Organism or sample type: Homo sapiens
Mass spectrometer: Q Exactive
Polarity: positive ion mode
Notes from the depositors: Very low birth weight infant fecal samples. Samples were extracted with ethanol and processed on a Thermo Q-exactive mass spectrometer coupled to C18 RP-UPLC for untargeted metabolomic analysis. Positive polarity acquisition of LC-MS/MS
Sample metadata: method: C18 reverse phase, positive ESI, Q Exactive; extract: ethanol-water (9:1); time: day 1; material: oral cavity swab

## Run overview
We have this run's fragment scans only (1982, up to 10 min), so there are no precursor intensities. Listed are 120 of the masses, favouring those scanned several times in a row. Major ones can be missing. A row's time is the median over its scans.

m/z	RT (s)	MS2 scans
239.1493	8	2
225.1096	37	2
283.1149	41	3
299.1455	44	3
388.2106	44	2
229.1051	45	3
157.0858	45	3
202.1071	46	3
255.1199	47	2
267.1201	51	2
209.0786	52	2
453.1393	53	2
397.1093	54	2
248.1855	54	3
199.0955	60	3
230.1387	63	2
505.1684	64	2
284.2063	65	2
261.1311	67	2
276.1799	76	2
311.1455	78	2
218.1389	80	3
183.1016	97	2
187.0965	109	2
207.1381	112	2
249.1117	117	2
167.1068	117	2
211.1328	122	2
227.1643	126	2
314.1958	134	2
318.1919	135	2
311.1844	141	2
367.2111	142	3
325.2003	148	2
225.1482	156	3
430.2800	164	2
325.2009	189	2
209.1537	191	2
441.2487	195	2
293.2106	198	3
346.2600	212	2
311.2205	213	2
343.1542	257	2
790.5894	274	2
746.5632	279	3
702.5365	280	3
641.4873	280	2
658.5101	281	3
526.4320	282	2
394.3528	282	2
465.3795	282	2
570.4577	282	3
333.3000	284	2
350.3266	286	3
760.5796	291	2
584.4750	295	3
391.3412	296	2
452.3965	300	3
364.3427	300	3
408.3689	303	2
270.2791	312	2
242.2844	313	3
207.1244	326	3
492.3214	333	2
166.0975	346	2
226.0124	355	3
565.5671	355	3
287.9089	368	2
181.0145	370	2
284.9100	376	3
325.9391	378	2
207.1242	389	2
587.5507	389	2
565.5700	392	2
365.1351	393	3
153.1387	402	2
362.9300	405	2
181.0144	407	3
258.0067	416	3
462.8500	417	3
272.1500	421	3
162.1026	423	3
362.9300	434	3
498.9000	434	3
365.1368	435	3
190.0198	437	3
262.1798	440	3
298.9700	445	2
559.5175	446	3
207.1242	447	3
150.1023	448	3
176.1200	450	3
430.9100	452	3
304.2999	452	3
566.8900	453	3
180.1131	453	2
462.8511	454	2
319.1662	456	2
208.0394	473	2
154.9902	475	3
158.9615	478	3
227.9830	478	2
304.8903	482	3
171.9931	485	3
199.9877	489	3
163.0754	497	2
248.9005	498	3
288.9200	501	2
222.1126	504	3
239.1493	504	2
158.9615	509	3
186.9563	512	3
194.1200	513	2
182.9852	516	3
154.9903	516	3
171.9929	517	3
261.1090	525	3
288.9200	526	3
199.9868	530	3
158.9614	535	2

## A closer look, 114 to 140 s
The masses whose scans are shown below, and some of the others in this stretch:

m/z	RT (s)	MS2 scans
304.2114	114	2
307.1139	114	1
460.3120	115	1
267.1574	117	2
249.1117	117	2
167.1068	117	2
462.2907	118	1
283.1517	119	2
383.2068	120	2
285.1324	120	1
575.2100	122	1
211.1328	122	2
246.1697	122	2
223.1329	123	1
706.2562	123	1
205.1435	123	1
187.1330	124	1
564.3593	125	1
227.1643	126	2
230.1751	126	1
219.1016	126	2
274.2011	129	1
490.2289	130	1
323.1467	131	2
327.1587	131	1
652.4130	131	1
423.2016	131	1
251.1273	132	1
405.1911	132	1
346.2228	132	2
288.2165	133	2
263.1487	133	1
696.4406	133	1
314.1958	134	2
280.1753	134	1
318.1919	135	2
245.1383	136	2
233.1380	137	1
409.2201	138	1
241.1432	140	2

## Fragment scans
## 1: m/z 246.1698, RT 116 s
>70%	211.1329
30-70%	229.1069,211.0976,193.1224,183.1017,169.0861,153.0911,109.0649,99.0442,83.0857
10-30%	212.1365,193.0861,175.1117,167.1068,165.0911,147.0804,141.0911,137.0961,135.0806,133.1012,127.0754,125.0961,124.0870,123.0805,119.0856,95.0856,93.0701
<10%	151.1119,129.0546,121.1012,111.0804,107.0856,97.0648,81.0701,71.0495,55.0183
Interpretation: Ion C12H24NO4+, likely [M+NH4]+ of C12H20O4; structure open.
Annotated peaks:
- 211.1329 = C12H19O3+ loss of H2O + NH3
- 193.1224 = C12H17O2+ loss of 2 H2O + NH3
- 183.1017 = C10H15O3+
- 175.1117 = C12H15O+
- 169.0861 = C9H13O3+
- 167.1068 = C10H15O2+
- 165.0911 = C10H13O2+
- 153.0911 = C9H13O2+
- 151.1119 = C10H15O+
- 147.0804 = C10H11O+
- 141.0911 = C8H13O2+
- 137.0961 = C9H13O+
- 135.0806 = C9H11O+
- 133.1012 = C10H13+
- 129.0546 = C6H9O3+
- 127.0754 = C7H11O2+
- 125.0961 = C8H13O+
- 123.0805 = C8H11O+
- 121.1012 = C9H13+
- 119.0856 = C9H11+
- 111.0804 = C7H11O+
- 109.0649 = C7H9O+
- 107.0856 = C8H11+
- 99.0442 = C5H7O2+
- 97.0648 = C6H9O+
- 95.0856 = C7H11+
- 93.0701 = C7H9+
- 83.0857 = C6H11+
- 81.0701 = C6H9+
- 71.0495 = C4H7O+
- 55.0183 = C3H3O+
Structure candidates for C12H20O4 [M+NH4]+, most likely first:
- CC(=O)CCC(=O)CCCCCCC(=O)O (in silico), p=6%
- 3-(5,6-dihydroxyheptyl)-4-methyl-2H-furan-5-one, CC1=C(CCCCC(O)C(C)O)COC1=O, p=4%
- none of these, p=90%

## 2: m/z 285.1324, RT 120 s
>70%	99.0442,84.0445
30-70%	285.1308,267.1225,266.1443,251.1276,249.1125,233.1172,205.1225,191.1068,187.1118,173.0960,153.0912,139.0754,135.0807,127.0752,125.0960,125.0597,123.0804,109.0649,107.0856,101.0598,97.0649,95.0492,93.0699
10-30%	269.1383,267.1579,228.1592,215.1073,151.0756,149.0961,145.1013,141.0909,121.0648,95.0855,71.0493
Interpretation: The ion is C14H21O6+. This ion alone may not settle the call.
Annotated peaks:
- 285.1308 = C14H21O6+ precursor
- 267.1225 = C14H19O5+ loss of H2O
- 249.1125 = C14H17O4+ loss of 2 H2O
- 205.1225 = C13H17O2+ loss of CH4O4
- 191.1068 = C12H15O2+ loss of C2H6O4
- 187.1118 = C13H15O+
- 173.0960 = C12H13O+
- 153.0912 = C9H13O2+
- 151.0756 = C9H11O2+
- 149.0961 = C10H13O+
- 145.1013 = C11H13+
- 141.0909 = C8H13O2+
- 139.0754 = C8H11O2+
- 135.0807 = C9H11O+
- 127.0752 = C7H11O2+
- 125.0960 = C8H13O+
- 125.0597 = C7H9O2+
- 123.0804 = C8H11O+
- 121.0648 = C8H9O+
- 109.0649 = C7H9O+
- 107.0856 = C8H11+
- 101.0598 = C5H9O2+
- 99.0442 = C5H7O2+
- 97.0649 = C6H9O+
- 95.0855 = C7H11+
- 95.0492 = C6H7O+
- 93.0699 = C7H9+
- 71.0493 = C4H7O+

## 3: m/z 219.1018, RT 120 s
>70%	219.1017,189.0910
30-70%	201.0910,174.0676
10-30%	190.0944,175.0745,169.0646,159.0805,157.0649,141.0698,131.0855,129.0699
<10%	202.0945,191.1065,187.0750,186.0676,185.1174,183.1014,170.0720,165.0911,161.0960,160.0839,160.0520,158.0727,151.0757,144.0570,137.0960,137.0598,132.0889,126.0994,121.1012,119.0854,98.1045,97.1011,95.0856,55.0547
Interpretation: The ion is C13H15O3+.
Annotated peaks:
- 219.1017 = C13H15O3+ precursor
- 201.0910 = C13H13O2+ loss of H2O
- 191.1065 = C12H15O2+ loss of CO
- 189.0910 = C12H13O2+ loss of CH2O
- 187.0750 = C12H11O2+ loss of CH4O
- 175.0745 = C11H11O2+ loss of C2H4O
- 174.0676 = C11H10O2+•
- 169.0646 = C12H9O+
- 159.0805 = C11H11O+ loss of C2H4O2
- 157.0649 = C11H9O+ loss of C2H6O2
- 141.0698 = C11H9+ loss of C2H6O3
- 137.0960 = C9H13O+ loss of C4H2O2
- 131.0855 = C10H11+ loss of C3H4O3
- 129.0699 = C10H9+ loss of C3H6O3

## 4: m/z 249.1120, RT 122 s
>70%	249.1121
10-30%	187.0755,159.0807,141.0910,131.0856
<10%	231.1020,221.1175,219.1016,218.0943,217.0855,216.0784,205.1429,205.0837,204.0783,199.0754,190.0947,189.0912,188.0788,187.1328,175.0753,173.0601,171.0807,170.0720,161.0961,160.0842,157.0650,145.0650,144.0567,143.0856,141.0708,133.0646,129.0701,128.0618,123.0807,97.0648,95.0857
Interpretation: The ion is C14H17O4+.
Annotated peaks:
- 249.1121 = C14H17O4+ precursor
- 231.1020 = C14H15O3+ loss of H2O
- 221.1175 = C13H17O3+ loss of CO
- 219.1016 = C13H15O3+ loss of CH2O
- 217.0855 = C13H13O3+ loss of CH4O
- 216.0784 = C13H12O3+•
- 204.0783 = C12H12O3+•
- 199.0754 = C13H11O2+
- 189.0912 = C12H13O2+ loss of C2H4O2
- 187.0755 = C12H11O2+ loss of C2H6O2
- 175.0753 = C11H11O2+ loss of C3H6O2
- 173.0601 = C11H9O2+ loss of C3H8O2
- 171.0807 = C12H11O+ loss of C2H6O3
- 170.0720 = C12H10O+•
- 161.0961 = C11H13O+ loss of C3H4O3
- 159.0807 = C11H11O+ loss of C3H6O3
- 157.0650 = C11H9O+ loss of C3H8O3
- 145.0650 = C10H9O+
- 143.0856 = C11H11+
- 141.0910 = C8H13O2+
- 141.0708 = C11H9+
- 133.0646 = C9H9O+
- 131.0856 = C10H11+
- 129.0701 = C10H9+
- 128.0618 = C10H8+•
- 123.0807 = C8H11O+
- 97.0648 = C6H9O+
- 95.0857 = C7H11+

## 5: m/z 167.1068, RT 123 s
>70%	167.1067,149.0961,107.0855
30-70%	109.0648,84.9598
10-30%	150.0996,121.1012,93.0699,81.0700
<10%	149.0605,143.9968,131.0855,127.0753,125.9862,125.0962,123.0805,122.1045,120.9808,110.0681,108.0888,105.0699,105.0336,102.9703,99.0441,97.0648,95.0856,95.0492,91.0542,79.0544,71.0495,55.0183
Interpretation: The ion is C10H15O2+.
Annotated peaks:
- 167.1067 = C10H15O2+ precursor
- 149.0961 = C10H13O+ loss of H2O
- 131.0855 = C10H11+ loss of 2 H2O
- 127.0753 = C7H11O2+ loss of C3H4
- 121.1012 = C9H13+ loss of CH2O2
- 109.0648 = C7H9O+ loss of C3H6O
- 107.0855 = C8H11+ loss of C2H4O2
- 105.0699 = C8H9+ loss of C2H6O2
- 97.0648 = C6H9O+ loss of C4H6O
- 95.0492 = C6H7O+ loss of C4H8O
- 93.0699 = C7H9+ loss of C3H6O2
- 81.0700 = C6H9+ loss of C4H6O2
- 79.0544 = C6H7+ loss of C4H8O2
- 71.0495 = C4H7O+ loss of C6H8O

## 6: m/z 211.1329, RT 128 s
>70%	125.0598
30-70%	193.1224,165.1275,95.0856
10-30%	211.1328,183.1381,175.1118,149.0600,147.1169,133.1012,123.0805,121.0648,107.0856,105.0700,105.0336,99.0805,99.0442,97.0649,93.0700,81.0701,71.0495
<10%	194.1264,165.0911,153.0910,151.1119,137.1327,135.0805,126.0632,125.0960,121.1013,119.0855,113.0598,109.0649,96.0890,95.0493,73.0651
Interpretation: This mass peaks at the same time as that of scan 1, and together they fit one molecule, C12H20O4, as [M+NH4]+ there and [M+H-H2O]+ here. That would make the ion C12H19O3+.
Annotated peaks:
- 211.1328 = C12H19O3+ precursor
- 193.1224 = C12H17O2+ loss of H2O
- 183.1381 = C11H19O2+ loss of CO
- 175.1118 = C12H15O+ loss of 2 H2O
- 165.1275 = C11H17O+ loss of CH2O2
- 165.0911 = C10H13O2+ loss of C2H6O
- 153.0910 = C9H13O2+ loss of C3H6O
- 151.1119 = C10H15O+ loss of C2H4O2
- 149.0600 = C9H9O2+
- 147.1169 = C11H15+ loss of CH2O2 + H2O
- 137.1327 = C10H17+ loss of C2H2O3
- 135.0805 = C9H11O+ loss of C3H8O2
- 133.1012 = C10H13+ loss of C2H6O3
- 125.0960 = C8H13O+ loss of C4H6O2
- 125.0598 = C7H9O2+ loss of C5H10O
- 123.0805 = C8H11O+ loss of C4H8O2
- 121.1013 = C9H13+ loss of C3H6O3
- 121.0648 = C8H9O+ loss of C4H10O2
- 119.0855 = C9H11+ loss of C3H8O3
- 113.0598 = C6H9O2+ loss of C6H10O
- 109.0649 = C7H9O+
- 107.0856 = C8H11+
- 105.0700 = C8H9+
- 105.0336 = C7H5O+
- 99.0805 = C6H11O+
- 99.0442 = C5H7O2+
- 97.0649 = C6H9O+
- 95.0856 = C7H11+
- 95.0493 = C6H7O+
- 93.0700 = C7H9+
- 81.0701 = C6H9+
- 73.0651 = C4H9O+
- 71.0495 = C4H7O+

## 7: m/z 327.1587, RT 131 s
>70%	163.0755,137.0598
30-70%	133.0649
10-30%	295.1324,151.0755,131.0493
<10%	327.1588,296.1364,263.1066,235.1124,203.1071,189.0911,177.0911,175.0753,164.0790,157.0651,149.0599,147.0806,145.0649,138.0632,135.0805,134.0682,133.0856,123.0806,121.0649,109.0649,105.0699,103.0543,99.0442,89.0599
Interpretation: The ion is C20H23O4+.
Annotated peaks:
- 327.1588 = C20H23O4+ precursor
- 295.1324 = C19H19O3+ loss of CH4O
- 263.1066 = C18H15O2+
- 163.0755 = C10H11O2+
- 151.0755 = C9H11O2+
- 145.0649 = C10H9O+
- 137.0598 = C8H9O2+
- 135.0805 = C9H11O+
- 133.0649 = C9H9O+
- 131.0493 = C9H7O+
- 121.0649 = C8H9O+
- 103.0543 = C8H7+

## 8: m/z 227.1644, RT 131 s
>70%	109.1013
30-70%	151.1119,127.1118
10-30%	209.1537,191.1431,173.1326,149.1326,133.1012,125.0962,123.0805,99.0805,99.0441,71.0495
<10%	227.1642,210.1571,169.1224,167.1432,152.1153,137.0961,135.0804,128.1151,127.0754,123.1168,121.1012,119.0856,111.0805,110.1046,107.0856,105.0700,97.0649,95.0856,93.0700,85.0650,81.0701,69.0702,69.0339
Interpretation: The ion is C13H23O3+.
Annotated peaks:
- 227.1642 = C13H23O3+ precursor
- 209.1537 = C13H21O2+ loss of H2O
- 191.1431 = C13H19O+ loss of 2 H2O
- 173.1326 = C13H17+ loss of 3 H2O
- 169.1224 = C10H17O2+ loss of C3H6O
- 167.1432 = C11H19O+ loss of C2H4O2
- 151.1119 = C10H15O+ loss of C3H8O2
- 149.1326 = C11H17+ loss of C2H6O3
- 133.1012 = C10H13+
- 127.1118 = C8H15O+
- 127.0754 = C7H11O2+
- 125.0962 = C8H13O+
- 123.1168 = C9H15+
- 123.0805 = C8H11O+
- 121.1012 = C9H13+
- 119.0856 = C9H11+
- 109.1013 = C8H13+
- 107.0856 = C8H11+
- 99.0805 = C6H11O+
- 99.0441 = C5H7O2+
- 97.0649 = C6H9O+
- 95.0856 = C7H11+
- 93.0700 = C7H9+
- 85.0650 = C5H9O+
- 81.0701 = C6H9+
- 71.0495 = C4H7O+
- 69.0702 = C5H9+
- 69.0339 = C4H5O+

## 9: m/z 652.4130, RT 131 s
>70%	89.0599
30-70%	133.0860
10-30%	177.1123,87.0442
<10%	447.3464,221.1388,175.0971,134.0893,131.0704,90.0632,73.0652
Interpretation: C28H58O15, [M+NH4]+: HO-PEG14-OH or an isomer (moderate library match). OCCOCCOCCOCCOCCOCCOCCOCCOCCOCCOCCOCCOCCOCCO.
Annotated peaks:
- 221.1388 = C10H21O5+
- 177.1123 = C8H17O4+
- 175.0971 = C8H15O4+
- 133.0860 = C6H13O3+
- 131.0704 = C6H11O3+
- 89.0599 = C4H9O2+
- 87.0442 = C4H7O2+
- 73.0652 = C4H9O+

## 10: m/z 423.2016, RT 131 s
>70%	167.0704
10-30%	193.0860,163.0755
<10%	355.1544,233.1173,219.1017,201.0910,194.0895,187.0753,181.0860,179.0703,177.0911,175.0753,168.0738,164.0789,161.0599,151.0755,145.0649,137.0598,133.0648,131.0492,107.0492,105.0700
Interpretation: [M+H]+ of C22H30O8; best candidate, uncertain: 5,5'-Dimethoxysecoisolariciresinol, COc1cc(CC(CO)C(CO)Cc2cc(OC)c(O)c(OC)c2)cc(OC)c1O.
Annotated peaks:
- 193.0860 = C11H13O3+
- 181.0860 = C10H13O3+
- 167.0704 = C9H11O3+
- 163.0755 = C10H11O2+
- 161.0599 = C10H9O2+
- 131.0492 = C9H7O+
- 107.0492 = C7H7O+
Structure candidates for C22H30O8 [M+H]+, most likely first:
- 5,5'-Dimethoxysecoisolariciresinol, COc1cc(CC(CO)C(CO)Cc2cc(OC)c(O)c(OC)c2)cc(OC)c1O, p=56%
- COc1cc(CC(O)C(O)CC(O)CCc2cc(OC)c(O)c(OC)c2)ccc1O, p=4%
- none of these, p=40%

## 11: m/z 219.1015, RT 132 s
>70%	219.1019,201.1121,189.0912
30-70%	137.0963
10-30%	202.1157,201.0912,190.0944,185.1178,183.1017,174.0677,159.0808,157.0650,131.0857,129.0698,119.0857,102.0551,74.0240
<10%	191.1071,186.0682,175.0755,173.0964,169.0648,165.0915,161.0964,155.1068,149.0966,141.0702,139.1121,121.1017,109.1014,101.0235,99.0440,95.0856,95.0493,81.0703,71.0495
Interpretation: The ion is C13H15O3+.
Annotated peaks:
- 219.1019 = C13H15O3+ precursor
- 201.0912 = C13H13O2+ loss of H2O
- 191.1071 = C12H15O2+ loss of CO
- 189.0912 = C12H13O2+ loss of CH2O
- 175.0755 = C11H11O2+ loss of C2H4O
- 174.0677 = C11H10O2+•
- 173.0964 = C12H13O+ loss of CH2O2
- 169.0648 = C12H9O+
- 165.0915 = C10H13O2+ loss of C3H2O
- 161.0964 = C11H13O+ loss of C2H2O2
- 159.0808 = C11H11O+ loss of C2H4O2
- 157.0650 = C11H9O+ loss of C2H6O2
- 149.0966 = C10H13O+ loss of C3H2O2
- 141.0702 = C11H9+ loss of C2H6O3
- 137.0963 = C9H13O+ loss of C4H2O2
- 131.0857 = C10H11+ loss of C3H4O3
- 129.0698 = C10H9+ loss of C3H6O3
- 121.1017 = C9H13+ loss of C4H2O3
- 119.0857 = C9H11+
- 101.0235 = C4H5O3+
- 99.0440 = C5H7O2+
- 95.0856 = C7H11+
- 95.0493 = C6H7O+
- 81.0703 = C6H9+
- 71.0495 = C4H7O+

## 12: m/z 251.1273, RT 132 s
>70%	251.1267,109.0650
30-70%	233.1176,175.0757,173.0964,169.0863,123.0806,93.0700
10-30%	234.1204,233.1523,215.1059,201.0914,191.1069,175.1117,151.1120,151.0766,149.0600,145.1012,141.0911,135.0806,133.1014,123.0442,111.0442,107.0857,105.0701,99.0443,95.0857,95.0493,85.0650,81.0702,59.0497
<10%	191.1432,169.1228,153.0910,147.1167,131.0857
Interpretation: The ion is C14H19O4+.
Annotated peaks:
- 251.1267 = C14H19O4+ precursor
- 233.1176 = C14H17O3+ loss of H2O
- 215.1059 = C14H15O2+ loss of 2 H2O
- 201.0914 = C13H13O2+
- 191.1069 = C12H15O2+ loss of C2H4O2
- 175.1117 = C12H15O+ loss of C2H4O3
- 175.0757 = C11H11O2+ loss of C3H8O2
- 173.0964 = C12H13O+ loss of C2H6O3
- 169.1228 = C10H17O2+ loss of C4H2O2
- 169.0863 = C9H13O3+ loss of C5H6O
- 153.0910 = C9H13O2+ loss of C5H6O2
- 151.1120 = C10H15O+
- 149.0600 = C9H9O2+
- 147.1167 = C11H15+
- 145.1012 = C11H13+
- 141.0911 = C8H13O2+
- 135.0806 = C9H11O+
- 133.1014 = C10H13+
- 131.0857 = C10H11+
- 123.0806 = C8H11O+
- 123.0442 = C7H7O2+
- 111.0442 = C6H7O2+
- 109.0650 = C7H9O+
- 107.0857 = C8H11+
- 105.0701 = C8H9+
- 99.0443 = C5H7O2+
- 95.0857 = C7H11+
- 95.0493 = C6H7O+
- 93.0700 = C7H9+
- 85.0650 = C5H9O+
- 81.0702 = C6H9+
- 59.0497 = C3H7O+

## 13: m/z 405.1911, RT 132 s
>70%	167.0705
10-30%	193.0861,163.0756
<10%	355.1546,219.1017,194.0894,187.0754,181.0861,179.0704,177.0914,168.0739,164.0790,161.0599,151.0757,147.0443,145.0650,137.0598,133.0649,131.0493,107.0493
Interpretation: Appears at about the same time as scan 10, and the two masses fit one molecule, C22H30O8, as [M+H]+ there and [M+H-H2O]+ here. That would make the ion C22H29O7+.
Annotated peaks:
- 193.0861 = C11H13O3+
- 181.0861 = C10H13O3+
- 167.0705 = C9H11O3+
- 163.0756 = C10H11O2+
- 161.0599 = C10H9O2+
- 151.0757 = C9H11O2+
- 133.0649 = C9H9O+
- 131.0493 = C9H7O+
- 107.0493 = C7H7O+

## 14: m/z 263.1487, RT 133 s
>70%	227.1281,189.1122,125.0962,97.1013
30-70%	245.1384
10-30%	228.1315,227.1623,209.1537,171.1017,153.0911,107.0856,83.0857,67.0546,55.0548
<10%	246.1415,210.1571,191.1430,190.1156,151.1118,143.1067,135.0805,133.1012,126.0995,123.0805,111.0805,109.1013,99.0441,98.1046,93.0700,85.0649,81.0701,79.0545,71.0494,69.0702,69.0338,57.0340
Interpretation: Level 3: C12H22O6 | [M+H]+ | MG 9:1;O2 or isomer.
Annotated peaks:
- 245.1384 = C12H21O5+ loss of H2O
- 227.1281 = C12H19O4+ loss of 2 H2O
- 189.1122 = C9H17O4+ loss of C3H6O2
- 171.1017 = C9H15O3+ loss of C3H8O3
- 153.0911 = C9H13O2+
- 143.1067 = C8H15O2+
- 135.0805 = C9H11O+
- 125.0962 = C8H13O+
- 111.0805 = C7H11O+
- 109.1013 = C8H13+
- 107.0856 = C8H11+
- 97.1013 = C7H13+
- 93.0700 = C7H9+
- 83.0857 = C6H11+
- 81.0701 = C6H9+
- 79.0545 = C6H7+
- 69.0702 = C5H9+
- 69.0338 = C4H5O+
- 67.0546 = C5H7+
- 57.0340 = C3H5O+
- 55.0548 = C4H7+

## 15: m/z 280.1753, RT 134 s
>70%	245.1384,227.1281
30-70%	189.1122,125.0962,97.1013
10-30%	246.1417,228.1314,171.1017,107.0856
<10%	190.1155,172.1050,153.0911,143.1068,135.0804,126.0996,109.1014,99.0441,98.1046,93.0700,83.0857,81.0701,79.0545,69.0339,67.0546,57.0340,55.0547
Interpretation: Elutes with scan 14, and the two masses fit one molecule, C12H22O6, as [M+H]+ there and [M+NH4]+ here. The ion is then C12H26NO6+.
Annotated peaks:
- 245.1384 = C12H21O5+ loss of H2O + NH3
- 227.1281 = C12H19O4+ loss of 2 H2O + NH3
- 189.1122 = C9H17O4+ loss of C3H9NO2
- 171.1017 = C9H15O3+
- 153.0911 = C9H13O2+
- 143.1068 = C8H15O2+
- 135.0804 = C9H11O+
- 125.0962 = C8H13O+
- 107.0856 = C8H11+
- 99.0441 = C5H7O2+
- 97.1013 = C7H13+
- 83.0857 = C6H11+
- 67.0546 = C5H7+
- 55.0547 = C4H7+

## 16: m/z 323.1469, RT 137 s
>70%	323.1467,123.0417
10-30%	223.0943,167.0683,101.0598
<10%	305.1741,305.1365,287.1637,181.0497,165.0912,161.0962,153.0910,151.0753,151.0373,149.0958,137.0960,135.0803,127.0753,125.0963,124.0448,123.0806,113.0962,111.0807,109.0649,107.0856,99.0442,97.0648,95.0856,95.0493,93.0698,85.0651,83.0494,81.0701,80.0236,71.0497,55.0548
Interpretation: Ion C15H24NaO6+, likely [M+Na]+ of C15H24O6; structure open.
Annotated peaks:
- 323.1467 = C15H24NaO6+ precursor
- 305.1365 = C15H22NaO5+ loss of H2O
- 223.0943 = C10H16NaO4+
- 167.0683 = C7H12NaO3+
- 153.0910 = C9H13O2+
- 123.0806 = C8H11O+
- 123.0417 = C5H8NaO2+
- 113.0962 = C7H13O+
- 109.0649 = C7H9O+
- 101.0598 = C5H9O2+
- 99.0442 = C5H7O2+
- 95.0493 = C6H7O+
- 83.0494 = C5H7O+
- 55.0548 = C4H7+

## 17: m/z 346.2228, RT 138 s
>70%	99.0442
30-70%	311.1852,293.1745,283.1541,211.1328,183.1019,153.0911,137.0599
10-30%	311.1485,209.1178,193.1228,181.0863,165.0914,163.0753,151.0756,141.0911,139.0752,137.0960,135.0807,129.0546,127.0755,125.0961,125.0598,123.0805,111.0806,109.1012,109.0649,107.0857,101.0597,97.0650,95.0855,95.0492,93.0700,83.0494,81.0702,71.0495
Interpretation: Ion C17H32NO6+, likely [M+NH4]+ of C17H28O6; structure open.
Annotated peaks:
- 311.1852 = C17H27O5+ loss of H2O + NH3
- 293.1745 = C17H25O4+ loss of 2 H2O + NH3
- 283.1541 = C15H23O5+
- 211.1328 = C12H19O3+
- 183.1019 = C10H15O3+
- 181.0863 = C10H13O3+
- 165.0914 = C10H13O2+
- 163.0753 = C10H11O2+
- 153.0911 = C9H13O2+
- 151.0756 = C9H11O2+
- 141.0911 = C8H13O2+
- 139.0752 = C8H11O2+
- 137.0960 = C9H13O+
- 137.0599 = C8H9O2+
- 135.0807 = C9H11O+
- 129.0546 = C6H9O3+
- 127.0755 = C7H11O2+
- 125.0961 = C8H13O+
- 125.0598 = C7H9O2+
- 123.0805 = C8H11O+
- 111.0806 = C7H11O+
- 109.1012 = C8H13+
- 109.0649 = C7H9O+
- 107.0857 = C8H11+
- 101.0597 = C5H9O2+
- 99.0442 = C5H7O2+
- 97.0650 = C6H9O+
- 95.0855 = C7H11+
- 95.0492 = C6H7O+
- 93.0700 = C7H9+
- 83.0494 = C5H7O+
- 81.0702 = C6H9+
- 71.0495 = C4H7O+

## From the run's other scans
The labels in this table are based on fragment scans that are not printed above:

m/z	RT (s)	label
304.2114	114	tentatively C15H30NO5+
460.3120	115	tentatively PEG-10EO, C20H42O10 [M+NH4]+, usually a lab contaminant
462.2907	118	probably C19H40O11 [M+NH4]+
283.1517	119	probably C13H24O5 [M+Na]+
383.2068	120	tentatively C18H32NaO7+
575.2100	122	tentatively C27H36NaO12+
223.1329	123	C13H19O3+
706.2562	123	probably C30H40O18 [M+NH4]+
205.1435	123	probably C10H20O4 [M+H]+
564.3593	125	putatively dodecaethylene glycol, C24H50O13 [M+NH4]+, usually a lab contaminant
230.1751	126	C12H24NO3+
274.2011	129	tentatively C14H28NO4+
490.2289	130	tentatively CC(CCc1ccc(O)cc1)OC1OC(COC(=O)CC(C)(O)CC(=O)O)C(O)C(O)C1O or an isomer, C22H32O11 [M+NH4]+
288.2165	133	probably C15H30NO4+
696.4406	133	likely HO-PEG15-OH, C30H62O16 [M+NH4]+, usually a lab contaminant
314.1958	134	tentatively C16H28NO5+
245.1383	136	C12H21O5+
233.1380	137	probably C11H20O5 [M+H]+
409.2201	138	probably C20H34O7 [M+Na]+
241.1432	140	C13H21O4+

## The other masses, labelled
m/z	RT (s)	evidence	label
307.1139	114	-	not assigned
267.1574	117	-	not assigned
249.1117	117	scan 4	C14H17O4+
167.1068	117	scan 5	C10H15O2+
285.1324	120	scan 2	probably C14H21O6+
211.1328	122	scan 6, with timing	probably [M+H-H2O]+ of the molecule that gives 246.1697 (C12H20O4)
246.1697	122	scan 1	probably C12H20O4 [M+NH4]+
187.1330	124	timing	probably [M+H-H2O]+ of the molecule that gives 205.1435 (C10H20O4)
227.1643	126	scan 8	C13H23O3+
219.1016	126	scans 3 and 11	C13H15O3+
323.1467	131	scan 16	probably C15H24O6 [M+Na]+
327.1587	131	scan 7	C20H23O4+
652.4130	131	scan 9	tentatively HO-PEG14-OH or an isomer, C28H58O15 [M+NH4]+, usually a lab contaminant
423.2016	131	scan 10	tentatively 5,5'-Dimethoxysecoisolariciresinol, C22H30O8 [M+H]+
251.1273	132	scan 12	C14H19O4+
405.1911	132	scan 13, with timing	probably [M+H-H2O]+ of the molecule that gives 423.2016 (tentatively 5,5'-Dimethoxysecoisolariciresinol)
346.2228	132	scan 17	probably C17H28O6 [M+NH4]+
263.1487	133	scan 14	tentatively MG 9:1;O2 or an isomer, C12H22O6 [M+H]+
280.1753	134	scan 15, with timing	probably [M+NH4]+ of the molecule that gives 263.1487 (tentatively MG 9:1;O2 or an isomer)
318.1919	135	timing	probably [M+NH4]+ of the molecule that gives 323.1467 (C15H24O6)

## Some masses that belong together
- At 122 s, 2 masses probably come from one molecule, C12H20O4: 246.1697 [M+NH4]+ and 211.1328 [M+H-H2O]+.
- At 123 s, 2 masses probably come from one molecule, C10H20O4: 205.1435 [M+H]+ and 187.1330 [M+H-H2O]+.
- At 131 s, 2 masses probably come from one molecule, C15H24O6: 323.1467 [M+Na]+ and 318.1919 [M+NH4]+.
- At 131 s, 2 masses probably come from one molecule, tentatively 5,5'-Dimethoxysecoisolariciresinol (C22H30O8): 423.2016 [M+H]+ and 405.1911 [M+H-H2O]+.
- At 133 s, 2 masses probably come from one molecule, tentatively MG 9:1;O2 or an isomer (C12H22O6): 263.1487 [M+H]+ and 280.1753 [M+NH4]+.